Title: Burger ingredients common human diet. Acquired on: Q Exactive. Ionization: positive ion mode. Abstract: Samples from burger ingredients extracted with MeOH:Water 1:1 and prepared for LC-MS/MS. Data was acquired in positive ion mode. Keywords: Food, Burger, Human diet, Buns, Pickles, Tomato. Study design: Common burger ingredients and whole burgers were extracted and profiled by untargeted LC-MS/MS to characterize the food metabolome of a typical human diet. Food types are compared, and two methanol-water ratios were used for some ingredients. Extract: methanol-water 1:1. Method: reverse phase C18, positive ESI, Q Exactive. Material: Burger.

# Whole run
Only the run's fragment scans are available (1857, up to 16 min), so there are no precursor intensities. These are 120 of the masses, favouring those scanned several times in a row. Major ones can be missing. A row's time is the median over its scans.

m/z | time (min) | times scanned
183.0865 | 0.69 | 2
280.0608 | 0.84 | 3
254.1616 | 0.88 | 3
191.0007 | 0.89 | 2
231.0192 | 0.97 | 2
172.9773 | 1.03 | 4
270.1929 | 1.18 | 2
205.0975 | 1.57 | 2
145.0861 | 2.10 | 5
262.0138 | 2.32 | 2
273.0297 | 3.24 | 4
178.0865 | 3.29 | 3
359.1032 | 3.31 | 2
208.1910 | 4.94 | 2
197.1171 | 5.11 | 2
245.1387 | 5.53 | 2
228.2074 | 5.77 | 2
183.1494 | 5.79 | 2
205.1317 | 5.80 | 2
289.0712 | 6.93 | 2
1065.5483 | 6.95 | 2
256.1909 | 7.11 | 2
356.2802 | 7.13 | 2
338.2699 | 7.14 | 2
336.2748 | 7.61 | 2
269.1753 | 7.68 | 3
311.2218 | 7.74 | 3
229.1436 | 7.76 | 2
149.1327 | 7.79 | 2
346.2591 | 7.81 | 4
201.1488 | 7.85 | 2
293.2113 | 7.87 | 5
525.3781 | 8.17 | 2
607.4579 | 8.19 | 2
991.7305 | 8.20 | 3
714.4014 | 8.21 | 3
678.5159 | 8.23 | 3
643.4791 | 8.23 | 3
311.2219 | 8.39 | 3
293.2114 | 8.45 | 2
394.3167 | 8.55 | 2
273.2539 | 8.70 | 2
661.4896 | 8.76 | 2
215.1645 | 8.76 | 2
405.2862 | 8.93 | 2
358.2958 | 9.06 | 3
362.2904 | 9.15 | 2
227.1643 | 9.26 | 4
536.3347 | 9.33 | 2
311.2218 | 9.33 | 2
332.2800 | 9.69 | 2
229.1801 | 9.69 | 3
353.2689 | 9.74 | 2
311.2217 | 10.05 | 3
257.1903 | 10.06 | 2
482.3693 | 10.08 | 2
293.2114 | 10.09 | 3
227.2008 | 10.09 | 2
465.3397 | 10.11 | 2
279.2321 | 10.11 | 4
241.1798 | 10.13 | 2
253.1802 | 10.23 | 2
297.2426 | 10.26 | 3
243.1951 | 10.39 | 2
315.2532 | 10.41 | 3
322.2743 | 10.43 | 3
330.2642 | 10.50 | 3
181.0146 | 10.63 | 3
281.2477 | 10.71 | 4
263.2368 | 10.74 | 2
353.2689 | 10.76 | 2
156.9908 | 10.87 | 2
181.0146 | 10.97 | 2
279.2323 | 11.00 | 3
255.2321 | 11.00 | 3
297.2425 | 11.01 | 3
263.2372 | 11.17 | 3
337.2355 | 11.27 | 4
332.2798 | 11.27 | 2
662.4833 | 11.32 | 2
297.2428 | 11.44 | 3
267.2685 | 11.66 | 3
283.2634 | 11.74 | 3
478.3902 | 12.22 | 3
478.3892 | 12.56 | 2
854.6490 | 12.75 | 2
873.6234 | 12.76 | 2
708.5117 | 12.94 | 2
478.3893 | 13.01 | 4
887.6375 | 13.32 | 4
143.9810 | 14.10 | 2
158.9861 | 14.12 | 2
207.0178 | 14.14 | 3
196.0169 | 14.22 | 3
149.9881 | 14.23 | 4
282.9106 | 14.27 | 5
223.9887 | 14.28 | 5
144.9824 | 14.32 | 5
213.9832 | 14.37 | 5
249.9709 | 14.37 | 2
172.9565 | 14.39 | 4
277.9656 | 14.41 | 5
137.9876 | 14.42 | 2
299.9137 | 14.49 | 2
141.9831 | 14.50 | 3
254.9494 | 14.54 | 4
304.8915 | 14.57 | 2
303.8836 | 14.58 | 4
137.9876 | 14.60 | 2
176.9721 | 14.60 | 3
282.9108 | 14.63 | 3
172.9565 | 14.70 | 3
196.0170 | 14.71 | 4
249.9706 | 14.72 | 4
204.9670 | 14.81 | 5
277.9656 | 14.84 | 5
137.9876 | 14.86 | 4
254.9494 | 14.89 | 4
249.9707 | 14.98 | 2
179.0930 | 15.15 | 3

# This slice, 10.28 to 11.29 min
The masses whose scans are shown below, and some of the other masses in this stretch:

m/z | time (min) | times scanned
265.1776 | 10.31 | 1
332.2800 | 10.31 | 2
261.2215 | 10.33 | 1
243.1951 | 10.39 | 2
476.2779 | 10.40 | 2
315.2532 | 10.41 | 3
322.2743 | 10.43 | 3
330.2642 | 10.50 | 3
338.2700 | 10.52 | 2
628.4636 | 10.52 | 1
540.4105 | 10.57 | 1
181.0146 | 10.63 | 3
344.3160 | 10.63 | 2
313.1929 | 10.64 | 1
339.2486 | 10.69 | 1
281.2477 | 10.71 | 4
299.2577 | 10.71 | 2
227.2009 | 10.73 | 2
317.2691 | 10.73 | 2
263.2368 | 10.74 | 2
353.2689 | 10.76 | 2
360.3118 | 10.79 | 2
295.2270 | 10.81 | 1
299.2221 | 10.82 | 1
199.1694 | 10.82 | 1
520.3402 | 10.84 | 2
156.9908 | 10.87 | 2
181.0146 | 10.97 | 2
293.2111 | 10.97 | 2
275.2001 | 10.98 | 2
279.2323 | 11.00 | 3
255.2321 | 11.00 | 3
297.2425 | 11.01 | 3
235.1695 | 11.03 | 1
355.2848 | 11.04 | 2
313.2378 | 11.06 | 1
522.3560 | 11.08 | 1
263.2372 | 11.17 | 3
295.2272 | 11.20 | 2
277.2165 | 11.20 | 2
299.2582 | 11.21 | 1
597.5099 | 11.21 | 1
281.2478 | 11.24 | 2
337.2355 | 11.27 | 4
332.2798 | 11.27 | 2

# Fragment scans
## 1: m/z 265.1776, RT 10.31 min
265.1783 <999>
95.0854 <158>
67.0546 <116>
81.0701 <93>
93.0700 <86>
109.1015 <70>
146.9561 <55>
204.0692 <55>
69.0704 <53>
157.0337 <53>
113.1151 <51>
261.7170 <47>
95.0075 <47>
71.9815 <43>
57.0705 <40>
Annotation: The ion is C14H26NaO3+. Another ion of the same compound would help confirm this.
Peak formulas, by exact mass: 57.0705 C4H9+ | 67.0546 C5H7+ | 69.0704 C5H9+ | 81.0701 C6H9+ | 93.0700 C7H9+ | 95.0854 C7H11+ | 109.1015 C8H13+ | 265.1783 precursor

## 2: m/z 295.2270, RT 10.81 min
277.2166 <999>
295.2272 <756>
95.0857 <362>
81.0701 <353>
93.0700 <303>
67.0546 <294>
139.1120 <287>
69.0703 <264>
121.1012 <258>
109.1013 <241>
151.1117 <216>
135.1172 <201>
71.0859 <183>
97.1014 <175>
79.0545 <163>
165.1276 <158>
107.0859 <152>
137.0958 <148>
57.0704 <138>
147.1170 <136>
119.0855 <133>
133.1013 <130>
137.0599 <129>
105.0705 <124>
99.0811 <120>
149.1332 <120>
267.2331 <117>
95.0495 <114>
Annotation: The ion is C18H31O3+.
Peak formulas, by exact mass: 57.0704 C4H9+ | 67.0546 C5H7+ | 69.0703 C5H9+ | 71.0859 C5H11+ | 79.0545 C6H7+ | 81.0701 C6H9+ | 93.0700 C7H9+ | 95.0495 C6H7O+ | 95.0857 C7H11+ | 97.1014 C7H13+ | 99.0811 C6H11O+ | 105.0705 C8H9+ | 107.0859 C8H11+ | 109.1013 C8H13+ | 119.0855 C9H11+ | 121.1012 C9H13+ | 133.1013 C10H13+ | 135.1172 C10H15+ | 137.0599 C8H9O2+ | 137.0958 C9H13O+ | 139.1120 C9H15O+ | 147.1170 C11H15+ | 149.1332 C11H17+ | 151.1117 C10H15O+ | 165.1276 C11H17O+ | 267.2331 C17H31O2+ | 277.2166 C18H29O2+ | 295.2272 precursor

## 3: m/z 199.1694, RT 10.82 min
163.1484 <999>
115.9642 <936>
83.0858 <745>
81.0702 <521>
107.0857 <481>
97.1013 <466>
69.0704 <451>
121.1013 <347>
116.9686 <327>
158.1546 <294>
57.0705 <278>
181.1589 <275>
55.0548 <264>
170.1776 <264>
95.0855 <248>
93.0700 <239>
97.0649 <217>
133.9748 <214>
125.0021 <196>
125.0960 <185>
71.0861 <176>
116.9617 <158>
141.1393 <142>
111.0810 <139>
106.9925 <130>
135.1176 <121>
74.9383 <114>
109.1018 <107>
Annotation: The ion is C12H23O2+.
Peak formulas, by exact mass: 55.0548 C4H7+ | 57.0705 C4H9+ | 69.0704 C5H9+ | 71.0861 C5H11+ | 81.0702 C6H9+ | 83.0858 C6H11+ | 93.0700 C7H9+ | 95.0855 C7H11+ | 97.0649 C6H9O+ | 97.1013 C7H13+ | 107.0857 C8H11+ | 109.1018 C8H13+ | 111.0810 C7H11O+ | 121.1013 C9H13+ | 125.0960 C8H13O+ | 135.1176 C10H15+ | 163.1484 C12H19+ | 181.1589 C12H21O+
Candidates, with the chance of each: 5-Dodecanolide, CCCCCCCC1CCCC(=O)O1 as [M+H]+: 0.09 | 3-hydroxylauric acid, CCCCCCCCCC(O)CC(=O)O as [M+H-H2O]+: 0.06 | 12-Hydroxy lauric acid, O=C(O)CCCCCCCCCCCO as [M+H-H2O]+: 0.04 | other: 0.81

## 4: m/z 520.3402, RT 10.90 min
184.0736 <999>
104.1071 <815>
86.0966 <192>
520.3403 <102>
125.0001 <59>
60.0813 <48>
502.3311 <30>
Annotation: [M+H]+ of LPC 18:2, C26H50NO7P (rule-based lipid annotation). Double-bond position and branching are not determined.
Peak formulas, by exact mass: 60.0813 C3H10N+ | 86.0966 C5H12N+ | 104.1071 C5H14NO+ | 125.0001 C2H6O4P+ | 184.0736 C5H15NO4P+ | 520.3403 precursor

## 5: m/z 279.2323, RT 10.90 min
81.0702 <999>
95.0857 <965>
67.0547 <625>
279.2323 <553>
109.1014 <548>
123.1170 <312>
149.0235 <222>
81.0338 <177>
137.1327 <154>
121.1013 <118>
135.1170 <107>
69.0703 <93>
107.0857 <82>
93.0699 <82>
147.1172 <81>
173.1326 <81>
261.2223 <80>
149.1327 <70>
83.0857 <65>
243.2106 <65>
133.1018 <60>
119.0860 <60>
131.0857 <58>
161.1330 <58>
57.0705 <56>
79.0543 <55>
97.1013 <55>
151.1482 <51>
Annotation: The ion is C18H31O2+. Class: Fatty Acyls.
Peak formulas, by exact mass: 57.0705 C4H9+ | 67.0547 C5H7+ | 69.0703 C5H9+ | 79.0543 C6H7+ | 81.0338 C5H5O+ | 81.0702 C6H9+ | 83.0857 C6H11+ | 93.0699 C7H9+ | 95.0857 C7H11+ | 97.1013 C7H13+ | 107.0857 C8H11+ | 109.1014 C8H13+ | 119.0860 C9H11+ | 121.1013 C9H13+ | 123.1170 C9H15+ | 131.0857 C10H11+ | 133.1018 C10H13+ | 135.1170 C10H15+ | 137.1327 C10H17+ | 147.1172 C11H15+ | 149.1327 C11H17+ | 151.1482 C11H19+ | 161.1330 C12H17+ | 243.2106 C18H27+ | 261.2223 C18H29O+ | 279.2323 precursor

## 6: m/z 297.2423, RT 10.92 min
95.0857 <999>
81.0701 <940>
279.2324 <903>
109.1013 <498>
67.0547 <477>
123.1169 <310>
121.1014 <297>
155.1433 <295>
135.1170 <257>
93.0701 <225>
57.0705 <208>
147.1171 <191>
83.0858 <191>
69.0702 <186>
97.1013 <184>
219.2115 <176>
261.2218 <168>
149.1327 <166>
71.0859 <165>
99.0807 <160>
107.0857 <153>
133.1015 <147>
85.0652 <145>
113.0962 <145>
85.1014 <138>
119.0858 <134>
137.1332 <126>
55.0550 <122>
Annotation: The ion is C18H33O3+.
Peak formulas, by exact mass: 55.0550 C4H7+ | 57.0705 C4H9+ | 67.0547 C5H7+ | 69.0702 C5H9+ | 71.0859 C5H11+ | 81.0701 C6H9+ | 83.0858 C6H11+ | 85.0652 C5H9O+ | 85.1014 C6H13+ | 93.0701 C7H9+ | 95.0857 C7H11+ | 97.1013 C7H13+ | 99.0807 C6H11O+ | 107.0857 C8H11+ | 109.1013 C8H13+ | 113.0962 C7H13O+ | 119.0858 C9H11+ | 121.1014 C9H13+ | 123.1169 C9H15+ | 133.1015 C10H13+ | 135.1170 C10H15+ | 137.1332 C10H17+ | 147.1171 C11H15+ | 149.1327 C11H17+ | 155.1433 C10H19O+ | 219.2115 C16H27+ | 261.2218 C18H29O+ | 279.2324 C18H31O2+

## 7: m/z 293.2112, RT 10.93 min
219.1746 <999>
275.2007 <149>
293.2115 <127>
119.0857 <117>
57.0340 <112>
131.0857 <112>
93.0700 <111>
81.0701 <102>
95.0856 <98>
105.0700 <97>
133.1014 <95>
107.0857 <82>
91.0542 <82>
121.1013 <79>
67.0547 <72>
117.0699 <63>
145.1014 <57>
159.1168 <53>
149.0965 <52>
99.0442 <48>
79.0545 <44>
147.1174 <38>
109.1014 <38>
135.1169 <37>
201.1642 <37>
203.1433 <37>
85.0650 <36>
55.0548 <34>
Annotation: The ion is C18H29O3+.
Peak formulas, by exact mass: 57.0340 C3H5O+ | 67.0547 C5H7+ | 79.0545 C6H7+ | 81.0701 C6H9+ | 91.0542 C7H7+ | 93.0700 C7H9+ | 95.0856 C7H11+ | 99.0442 C5H7O2+ | 105.0700 C8H9+ | 107.0857 C8H11+ | 117.0699 C9H9+ | 119.0857 C9H11+ | 121.1013 C9H13+ | 131.0857 C10H11+ | 133.1014 C10H13+ | 145.1014 C11H13+ | 149.0965 C10H13O+ | 159.1168 C12H15+ | 219.1746 C15H23O+ | 275.2007 C18H27O2+ | 293.2115 precursor

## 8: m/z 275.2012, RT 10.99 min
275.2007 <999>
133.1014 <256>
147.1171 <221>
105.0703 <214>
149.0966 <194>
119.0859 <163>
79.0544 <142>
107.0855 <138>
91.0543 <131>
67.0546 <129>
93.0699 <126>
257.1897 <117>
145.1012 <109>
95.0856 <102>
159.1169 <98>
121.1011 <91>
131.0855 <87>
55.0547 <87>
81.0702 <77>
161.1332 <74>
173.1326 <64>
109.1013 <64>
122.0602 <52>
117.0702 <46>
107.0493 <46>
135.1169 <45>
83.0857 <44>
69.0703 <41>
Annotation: The ion is C18H27O2+.
Peak formulas, by exact mass: 55.0547 C4H7+ | 67.0546 C5H7+ | 69.0703 C5H9+ | 79.0544 C6H7+ | 81.0702 C6H9+ | 83.0857 C6H11+ | 91.0543 C7H7+ | 93.0699 C7H9+ | 95.0856 C7H11+ | 105.0703 C8H9+ | 107.0493 C7H7O+ | 107.0855 C8H11+ | 109.1013 C8H13+ | 117.0702 C9H9+ | 119.0859 C9H11+ | 121.1011 C9H13+ | 131.0855 C10H11+ | 133.1014 C10H13+ | 135.1169 C10H15+ | 145.1012 C11H13+ | 147.1171 C11H15+ | 149.0966 C10H13O+ | 159.1169 C12H15+ | 161.1332 C12H17+ | 173.1326 C13H17+ | 257.1897 C18H25O+ | 275.2007 precursor

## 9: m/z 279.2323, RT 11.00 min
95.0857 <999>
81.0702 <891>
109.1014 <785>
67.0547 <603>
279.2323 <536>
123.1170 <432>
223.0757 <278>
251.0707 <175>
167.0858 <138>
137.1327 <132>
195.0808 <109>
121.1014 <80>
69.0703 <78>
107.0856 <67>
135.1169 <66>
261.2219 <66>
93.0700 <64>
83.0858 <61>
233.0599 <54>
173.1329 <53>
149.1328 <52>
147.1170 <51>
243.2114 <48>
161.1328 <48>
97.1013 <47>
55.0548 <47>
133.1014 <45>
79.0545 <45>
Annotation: The ion is C18H31O2+.
Peak formulas, by exact mass: 55.0548 C4H7+ | 67.0547 C5H7+ | 69.0703 C5H9+ | 79.0545 C6H7+ | 81.0702 C6H9+ | 83.0858 C6H11+ | 93.0700 C7H9+ | 95.0857 C7H11+ | 97.1013 C7H13+ | 107.0856 C8H11+ | 109.1014 C8H13+ | 121.1014 C9H13+ | 123.1170 C9H15+ | 133.1014 C10H13+ | 135.1169 C10H15+ | 137.1327 C10H17+ | 147.1170 C11H15+ | 149.1328 C11H17+ | 161.1328 C12H17+ | 243.2114 C18H27+ | 261.2219 C18H29O+ | 279.2323 precursor

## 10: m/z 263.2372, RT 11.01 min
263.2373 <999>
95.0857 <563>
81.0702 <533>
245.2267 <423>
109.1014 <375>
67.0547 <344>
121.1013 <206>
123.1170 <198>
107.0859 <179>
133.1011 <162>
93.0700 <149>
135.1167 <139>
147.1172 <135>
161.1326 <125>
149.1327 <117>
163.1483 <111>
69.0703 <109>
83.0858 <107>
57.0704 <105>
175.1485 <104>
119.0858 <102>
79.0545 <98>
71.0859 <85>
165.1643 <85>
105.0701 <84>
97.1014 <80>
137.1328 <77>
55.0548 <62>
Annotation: The ion is C18H31O+.
Peak formulas, by exact mass: 55.0548 C4H7+ | 57.0704 C4H9+ | 67.0547 C5H7+ | 69.0703 C5H9+ | 71.0859 C5H11+ | 79.0545 C6H7+ | 81.0702 C6H9+ | 83.0858 C6H11+ | 93.0700 C7H9+ | 95.0857 C7H11+ | 97.1014 C7H13+ | 105.0701 C8H9+ | 107.0859 C8H11+ | 109.1014 C8H13+ | 119.0858 C9H11+ | 121.1013 C9H13+ | 123.1170 C9H15+ | 133.1011 C10H13+ | 135.1167 C10H15+ | 137.1328 C10H17+ | 147.1172 C11H15+ | 149.1327 C11H17+ | 161.1326 C12H17+ | 163.1483 C12H19+ | 165.1643 C12H21+ | 175.1485 C13H19+ | 245.2267 C18H29+ | 263.2373 precursor

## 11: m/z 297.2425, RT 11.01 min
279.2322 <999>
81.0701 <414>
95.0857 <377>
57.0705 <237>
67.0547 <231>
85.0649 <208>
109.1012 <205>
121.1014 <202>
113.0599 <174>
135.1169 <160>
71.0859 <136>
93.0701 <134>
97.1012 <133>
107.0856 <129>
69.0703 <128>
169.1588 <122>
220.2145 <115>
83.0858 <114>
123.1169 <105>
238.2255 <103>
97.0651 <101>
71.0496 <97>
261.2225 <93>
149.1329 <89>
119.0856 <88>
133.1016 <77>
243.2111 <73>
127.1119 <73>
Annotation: The ion is C18H33O3+.
Peak formulas, by exact mass: 57.0705 C4H9+ | 67.0547 C5H7+ | 69.0703 C5H9+ | 71.0496 C4H7O+ | 71.0859 C5H11+ | 81.0701 C6H9+ | 83.0858 C6H11+ | 85.0649 C5H9O+ | 93.0701 C7H9+ | 95.0857 C7H11+ | 97.0651 C6H9O+ | 97.1012 C7H13+ | 107.0856 C8H11+ | 109.1012 C8H13+ | 113.0599 C6H9O2+ | 119.0856 C9H11+ | 121.1014 C9H13+ | 123.1169 C9H15+ | 127.1119 C8H15O+ | 133.1016 C10H13+ | 135.1169 C10H15+ | 149.1329 C11H17+ | 169.1588 C11H21O+ | 243.2111 C18H27+ | 261.2225 C18H29O+ | 279.2322 C18H31O2+

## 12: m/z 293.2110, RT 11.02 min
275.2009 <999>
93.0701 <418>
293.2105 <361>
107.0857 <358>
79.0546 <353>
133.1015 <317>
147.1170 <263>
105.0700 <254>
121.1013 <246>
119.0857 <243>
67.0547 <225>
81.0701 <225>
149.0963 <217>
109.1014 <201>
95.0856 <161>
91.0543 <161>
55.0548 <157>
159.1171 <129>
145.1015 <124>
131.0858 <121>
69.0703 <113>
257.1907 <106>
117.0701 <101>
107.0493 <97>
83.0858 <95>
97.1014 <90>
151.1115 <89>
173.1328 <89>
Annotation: The ion is C18H29O3+. Class: Fatty Acyls.
Peak formulas, by exact mass: 55.0548 C4H7+ | 67.0547 C5H7+ | 69.0703 C5H9+ | 79.0546 C6H7+ | 81.0701 C6H9+ | 83.0858 C6H11+ | 91.0543 C7H7+ | 93.0701 C7H9+ | 95.0856 C7H11+ | 97.1014 C7H13+ | 105.0700 C8H9+ | 107.0493 C7H7O+ | 107.0857 C8H11+ | 109.1014 C8H13+ | 117.0701 C9H9+ | 119.0857 C9H11+ | 121.1013 C9H13+ | 131.0858 C10H11+ | 133.1015 C10H13+ | 145.1015 C11H13+ | 147.1170 C11H15+ | 149.0963 C10H13O+ | 151.1115 C10H15O+ | 159.1171 C12H15+ | 173.1328 C13H17+ | 257.1907 C18H25O+ | 275.2009 C18H27O2+ | 293.2105 precursor

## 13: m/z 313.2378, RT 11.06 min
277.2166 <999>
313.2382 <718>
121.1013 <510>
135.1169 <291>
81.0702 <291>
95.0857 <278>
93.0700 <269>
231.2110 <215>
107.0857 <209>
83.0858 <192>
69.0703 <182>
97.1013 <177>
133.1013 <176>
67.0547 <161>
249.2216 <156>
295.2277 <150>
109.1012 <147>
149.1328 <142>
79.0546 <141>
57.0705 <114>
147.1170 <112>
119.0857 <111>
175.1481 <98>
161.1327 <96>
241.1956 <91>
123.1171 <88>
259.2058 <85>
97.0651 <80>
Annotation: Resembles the [M+H-H2O]+ spectrum of FA 18:2;O3 (m/z 311.2217); the precursor differs by +H2. 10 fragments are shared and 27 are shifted. Ion formula C18H33O4+. Suggests two more hydrogens (a reduced form). Treat the relationship as a lead only.
Peak formulas, by exact mass: 57.0705 C4H9+ | 67.0547 C5H7+ | 69.0703 C5H9+ | 79.0546 C6H7+ | 81.0702 C6H9+ | 83.0858 C6H11+ | 93.0700 C7H9+ | 95.0857 C7H11+ | 97.0651 C6H9O+ | 97.1013 C7H13+ | 107.0857 C8H11+ | 109.1012 C8H13+ | 119.0857 C9H11+ | 121.1013 C9H13+ | 123.1171 C9H15+ | 133.1013 C10H13+ | 135.1169 C10H15+ | 147.1170 C11H15+ | 149.1328 C11H17+ | 161.1327 C12H17+ | 231.2110 C17H27+ | 241.1956 C18H25+ | 259.2058 C18H27O+ | 277.2166 C18H29O2+ | 295.2277 C18H31O3+ | 313.2382 precursor

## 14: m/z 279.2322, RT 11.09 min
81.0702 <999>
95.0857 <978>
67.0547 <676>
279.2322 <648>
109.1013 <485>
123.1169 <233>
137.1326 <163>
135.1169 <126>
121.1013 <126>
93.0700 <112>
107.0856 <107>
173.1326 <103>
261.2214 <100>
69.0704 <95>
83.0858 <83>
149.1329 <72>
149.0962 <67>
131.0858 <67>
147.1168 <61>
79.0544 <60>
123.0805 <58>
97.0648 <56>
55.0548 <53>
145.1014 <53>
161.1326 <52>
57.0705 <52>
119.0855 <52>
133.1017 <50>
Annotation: The ion is C18H31O2+.
Peak formulas, by exact mass: 55.0548 C4H7+ | 57.0705 C4H9+ | 67.0547 C5H7+ | 69.0704 C5H9+ | 79.0544 C6H7+ | 81.0702 C6H9+ | 83.0858 C6H11+ | 93.0700 C7H9+ | 95.0857 C7H11+ | 97.0648 C6H9O+ | 107.0856 C8H11+ | 109.1013 C8H13+ | 119.0855 C9H11+ | 121.1013 C9H13+ | 123.0805 C8H11O+ | 123.1169 C9H15+ | 131.0858 C10H11+ | 133.1017 C10H13+ | 135.1169 C10H15+ | 137.1326 C10H17+ | 145.1014 C11H13+ | 147.1168 C11H15+ | 149.0962 C10H13O+ | 149.1329 C11H17+ | 161.1326 C12H17+ | 261.2214 C18H29O+ | 279.2322 precursor

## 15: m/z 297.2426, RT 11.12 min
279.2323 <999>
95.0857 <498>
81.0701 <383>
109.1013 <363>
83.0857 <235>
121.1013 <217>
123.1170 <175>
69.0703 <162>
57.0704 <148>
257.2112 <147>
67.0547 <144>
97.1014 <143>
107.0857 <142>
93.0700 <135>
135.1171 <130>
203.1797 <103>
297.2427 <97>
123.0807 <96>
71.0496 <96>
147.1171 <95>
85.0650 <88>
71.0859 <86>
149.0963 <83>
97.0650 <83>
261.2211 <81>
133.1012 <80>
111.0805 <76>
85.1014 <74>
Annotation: The ion is C18H33O3+.
Peak formulas, by exact mass: 57.0704 C4H9+ | 67.0547 C5H7+ | 69.0703 C5H9+ | 71.0496 C4H7O+ | 71.0859 C5H11+ | 81.0701 C6H9+ | 83.0857 C6H11+ | 85.0650 C5H9O+ | 85.1014 C6H13+ | 93.0700 C7H9+ | 95.0857 C7H11+ | 97.0650 C6H9O+ | 97.1014 C7H13+ | 107.0857 C8H11+ | 109.1013 C8H13+ | 111.0805 C7H11O+ | 121.1013 C9H13+ | 123.0807 C8H11O+ | 123.1170 C9H15+ | 133.1012 C10H13+ | 135.1171 C10H15+ | 147.1171 C11H15+ | 149.0963 C10H13O+ | 203.1797 C15H23+ | 257.2112 C15H29O3+ | 261.2211 C18H29O+ | 279.2323 C18H31O2+ | 297.2427 precursor

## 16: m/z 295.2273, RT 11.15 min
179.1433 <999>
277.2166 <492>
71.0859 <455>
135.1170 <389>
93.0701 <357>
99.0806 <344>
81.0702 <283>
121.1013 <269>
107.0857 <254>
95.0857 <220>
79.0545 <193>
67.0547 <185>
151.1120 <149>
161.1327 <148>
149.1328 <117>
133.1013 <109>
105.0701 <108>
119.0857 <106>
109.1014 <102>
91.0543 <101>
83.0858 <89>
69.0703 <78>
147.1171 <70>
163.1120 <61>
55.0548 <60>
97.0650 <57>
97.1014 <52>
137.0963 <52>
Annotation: C18H30O3, seen as [M+H]+: FA 18:3;O. Only the carbons, unsaturation and extra oxygens of the chain are known.
Peak formulas, by exact mass: 55.0548 C4H7+ | 67.0547 C5H7+ | 69.0703 C5H9+ | 71.0859 C5H11+ | 79.0545 C6H7+ | 81.0702 C6H9+ | 83.0858 C6H11+ | 91.0543 C7H7+ | 93.0701 C7H9+ | 95.0857 C7H11+ | 97.0650 C6H9O+ | 97.1014 C7H13+ | 99.0806 C6H11O+ | 105.0701 C8H9+ | 107.0857 C8H11+ | 109.1014 C8H13+ | 119.0857 C9H11+ | 121.1013 C9H13+ | 133.1013 C10H13+ | 135.1170 C10H15+ | 137.0963 C9H13O+ | 147.1171 C11H15+ | 149.1328 C11H17+ | 151.1120 C10H15O+ | 161.1327 C12H17+ | 163.1120 C11H15O+ | 179.1433 C12H19O+ | 277.2166 C18H29O2+

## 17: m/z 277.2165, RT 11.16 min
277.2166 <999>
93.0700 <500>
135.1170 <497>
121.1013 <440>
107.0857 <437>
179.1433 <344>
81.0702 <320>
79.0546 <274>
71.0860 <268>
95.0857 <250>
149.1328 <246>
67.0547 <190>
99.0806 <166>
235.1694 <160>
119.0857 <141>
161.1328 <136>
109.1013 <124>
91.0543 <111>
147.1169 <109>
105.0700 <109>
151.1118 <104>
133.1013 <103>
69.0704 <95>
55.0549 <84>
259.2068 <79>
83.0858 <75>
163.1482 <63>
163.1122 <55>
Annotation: The ion is C18H29O2+.
Peak formulas, by exact mass: 55.0549 C4H7+ | 67.0547 C5H7+ | 69.0704 C5H9+ | 71.0860 C5H11+ | 79.0546 C6H7+ | 81.0702 C6H9+ | 83.0858 C6H11+ | 91.0543 C7H7+ | 93.0700 C7H9+ | 95.0857 C7H11+ | 99.0806 C6H11O+ | 105.0700 C8H9+ | 107.0857 C8H11+ | 109.1013 C8H13+ | 119.0857 C9H11+ | 121.1013 C9H13+ | 133.1013 C10H13+ | 135.1170 C10H15+ | 147.1169 C11H15+ | 149.1328 C11H17+ | 151.1118 C10H15O+ | 161.1328 C12H17+ | 163.1122 C11H15O+ | 163.1482 C12H19+ | 179.1433 C12H19O+ | 235.1694 C15H23O2+ | 259.2068 C18H27O+ | 277.2166 precursor

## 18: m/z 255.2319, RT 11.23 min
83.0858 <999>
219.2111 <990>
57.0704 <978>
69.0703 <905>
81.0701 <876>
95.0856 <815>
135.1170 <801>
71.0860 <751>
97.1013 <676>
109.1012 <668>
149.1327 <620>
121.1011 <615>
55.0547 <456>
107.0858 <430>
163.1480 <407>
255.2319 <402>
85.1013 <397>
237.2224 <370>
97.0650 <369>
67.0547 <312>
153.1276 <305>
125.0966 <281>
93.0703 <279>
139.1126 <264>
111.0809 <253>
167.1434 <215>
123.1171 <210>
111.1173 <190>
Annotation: The ion is C16H31O2+.
Peak formulas, by exact mass: 55.0547 C4H7+ | 57.0704 C4H9+ | 67.0547 C5H7+ | 69.0703 C5H9+ | 71.0860 C5H11+ | 81.0701 C6H9+ | 83.0858 C6H11+ | 85.1013 C6H13+ | 93.0703 C7H9+ | 95.0856 C7H11+ | 97.0650 C6H9O+ | 97.1013 C7H13+ | 107.0858 C8H11+ | 109.1012 C8H13+ | 111.0809 C7H11O+ | 111.1173 C8H15+ | 121.1011 C9H13+ | 123.1171 C9H15+ | 125.0966 C8H13O+ | 135.1170 C10H15+ | 139.1126 C9H15O+ | 153.1276 C10H17O+ | 167.1434 C11H19O+ | 219.2111 C16H27+ | 237.2224 C16H29O+ | 255.2319 precursor

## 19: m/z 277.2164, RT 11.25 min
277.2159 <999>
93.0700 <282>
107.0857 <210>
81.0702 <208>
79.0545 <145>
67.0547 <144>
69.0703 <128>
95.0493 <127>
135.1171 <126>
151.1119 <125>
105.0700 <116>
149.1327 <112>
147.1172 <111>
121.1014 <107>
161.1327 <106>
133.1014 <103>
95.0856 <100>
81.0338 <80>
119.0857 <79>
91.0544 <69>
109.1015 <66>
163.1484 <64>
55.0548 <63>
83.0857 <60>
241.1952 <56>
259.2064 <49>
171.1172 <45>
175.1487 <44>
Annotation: The ion is C18H29O2+.
Peak formulas, by exact mass: 55.0548 C4H7+ | 67.0547 C5H7+ | 69.0703 C5H9+ | 79.0545 C6H7+ | 81.0338 C5H5O+ | 81.0702 C6H9+ | 83.0857 C6H11+ | 91.0544 C7H7+ | 93.0700 C7H9+ | 95.0493 C6H7O+ | 95.0856 C7H11+ | 105.0700 C8H9+ | 107.0857 C8H11+ | 109.1015 C8H13+ | 119.0857 C9H11+ | 121.1014 C9H13+ | 133.1014 C10H13+ | 135.1171 C10H15+ | 147.1172 C11H15+ | 149.1327 C11H17+ | 151.1119 C10H15O+ | 161.1327 C12H17+ | 163.1484 C12H19+ | 175.1487 C13H19+ | 241.1952 C18H25+ | 259.2064 C18H27O+ | 277.2159 precursor

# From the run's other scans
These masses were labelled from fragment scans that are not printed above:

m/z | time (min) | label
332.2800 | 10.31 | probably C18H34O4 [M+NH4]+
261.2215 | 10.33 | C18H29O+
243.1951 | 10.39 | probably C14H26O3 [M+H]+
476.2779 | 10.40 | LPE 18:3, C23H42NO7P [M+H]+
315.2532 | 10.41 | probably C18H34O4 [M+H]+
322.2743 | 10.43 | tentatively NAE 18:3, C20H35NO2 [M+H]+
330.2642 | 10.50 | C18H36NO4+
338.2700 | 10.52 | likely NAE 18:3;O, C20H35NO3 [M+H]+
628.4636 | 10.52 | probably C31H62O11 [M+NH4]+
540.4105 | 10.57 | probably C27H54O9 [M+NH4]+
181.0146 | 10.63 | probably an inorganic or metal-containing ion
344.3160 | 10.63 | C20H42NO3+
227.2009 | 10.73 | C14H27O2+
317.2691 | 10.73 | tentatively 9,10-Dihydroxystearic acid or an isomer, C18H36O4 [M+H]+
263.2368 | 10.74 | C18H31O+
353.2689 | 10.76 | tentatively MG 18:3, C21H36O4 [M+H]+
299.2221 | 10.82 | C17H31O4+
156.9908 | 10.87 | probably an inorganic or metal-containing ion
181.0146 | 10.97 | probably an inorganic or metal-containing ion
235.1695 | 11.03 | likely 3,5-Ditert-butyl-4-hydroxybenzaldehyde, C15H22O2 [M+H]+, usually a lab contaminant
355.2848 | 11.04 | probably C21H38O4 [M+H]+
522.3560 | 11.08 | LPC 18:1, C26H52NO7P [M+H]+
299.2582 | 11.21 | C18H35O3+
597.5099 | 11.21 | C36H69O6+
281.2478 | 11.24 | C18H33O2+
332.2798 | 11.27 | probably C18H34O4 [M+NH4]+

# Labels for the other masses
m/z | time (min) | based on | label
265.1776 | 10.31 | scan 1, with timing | probably [M+Na]+ of the molecule that gives 243.1951 (C14H26O3)
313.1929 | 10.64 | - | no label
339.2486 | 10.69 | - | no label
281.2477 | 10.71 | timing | probably [M+H-2H2O]+ of the molecule that gives 317.2691 (tentatively 9,10-Dihydroxystearic acid or an isomer)
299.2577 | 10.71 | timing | probably [M+H-H2O]+ of the molecule that gives 317.2691 (tentatively 9,10-Dihydroxystearic acid or an isomer)
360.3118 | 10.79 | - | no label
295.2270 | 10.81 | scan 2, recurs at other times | C18H31O3+ (perhaps background, or a peak's tail)
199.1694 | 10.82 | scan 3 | C12H23O2+
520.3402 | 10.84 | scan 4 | LPC 18:2, C26H50NO7P [M+H]+
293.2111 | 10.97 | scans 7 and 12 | C18H29O3+
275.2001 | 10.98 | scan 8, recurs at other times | C18H27O2+ (perhaps background, or a peak's tail)
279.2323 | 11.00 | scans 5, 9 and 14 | C18H31O2+
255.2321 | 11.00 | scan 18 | C16H31O2+
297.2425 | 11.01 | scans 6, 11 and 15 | C18H33O3+
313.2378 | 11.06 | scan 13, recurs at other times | C18H33O4+ (perhaps background, or a peak's tail)
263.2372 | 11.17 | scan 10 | C18H31O+
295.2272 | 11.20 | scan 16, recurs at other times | putatively FA 18:3;O, C18H30O3 [M+H]+ (perhaps background, or a peak's tail)
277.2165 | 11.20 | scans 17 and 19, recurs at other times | C18H29O2+ (perhaps background, or a peak's tail)
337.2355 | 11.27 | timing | probably [M+Na]+ of the molecule that gives 332.2798 (C18H34O4)

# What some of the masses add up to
- At 10.39 min, 2 masses probably come from one molecule, C14H26O3: 243.1951 [M+H]+ and 265.1776 [M+Na]+.
- At 10.73 min, 3 masses probably come from one molecule, tentatively 9,10-Dihydroxystearic acid or an isomer (C18H36O4): 317.2691 [M+H]+, 299.2577 [M+H-H2O]+ and 281.2477 [M+H-2H2O]+.
- At 11.27 min, 2 masses probably come from one molecule, C18H34O4: 332.2798 [M+NH4]+ and 337.2355 [M+Na]+.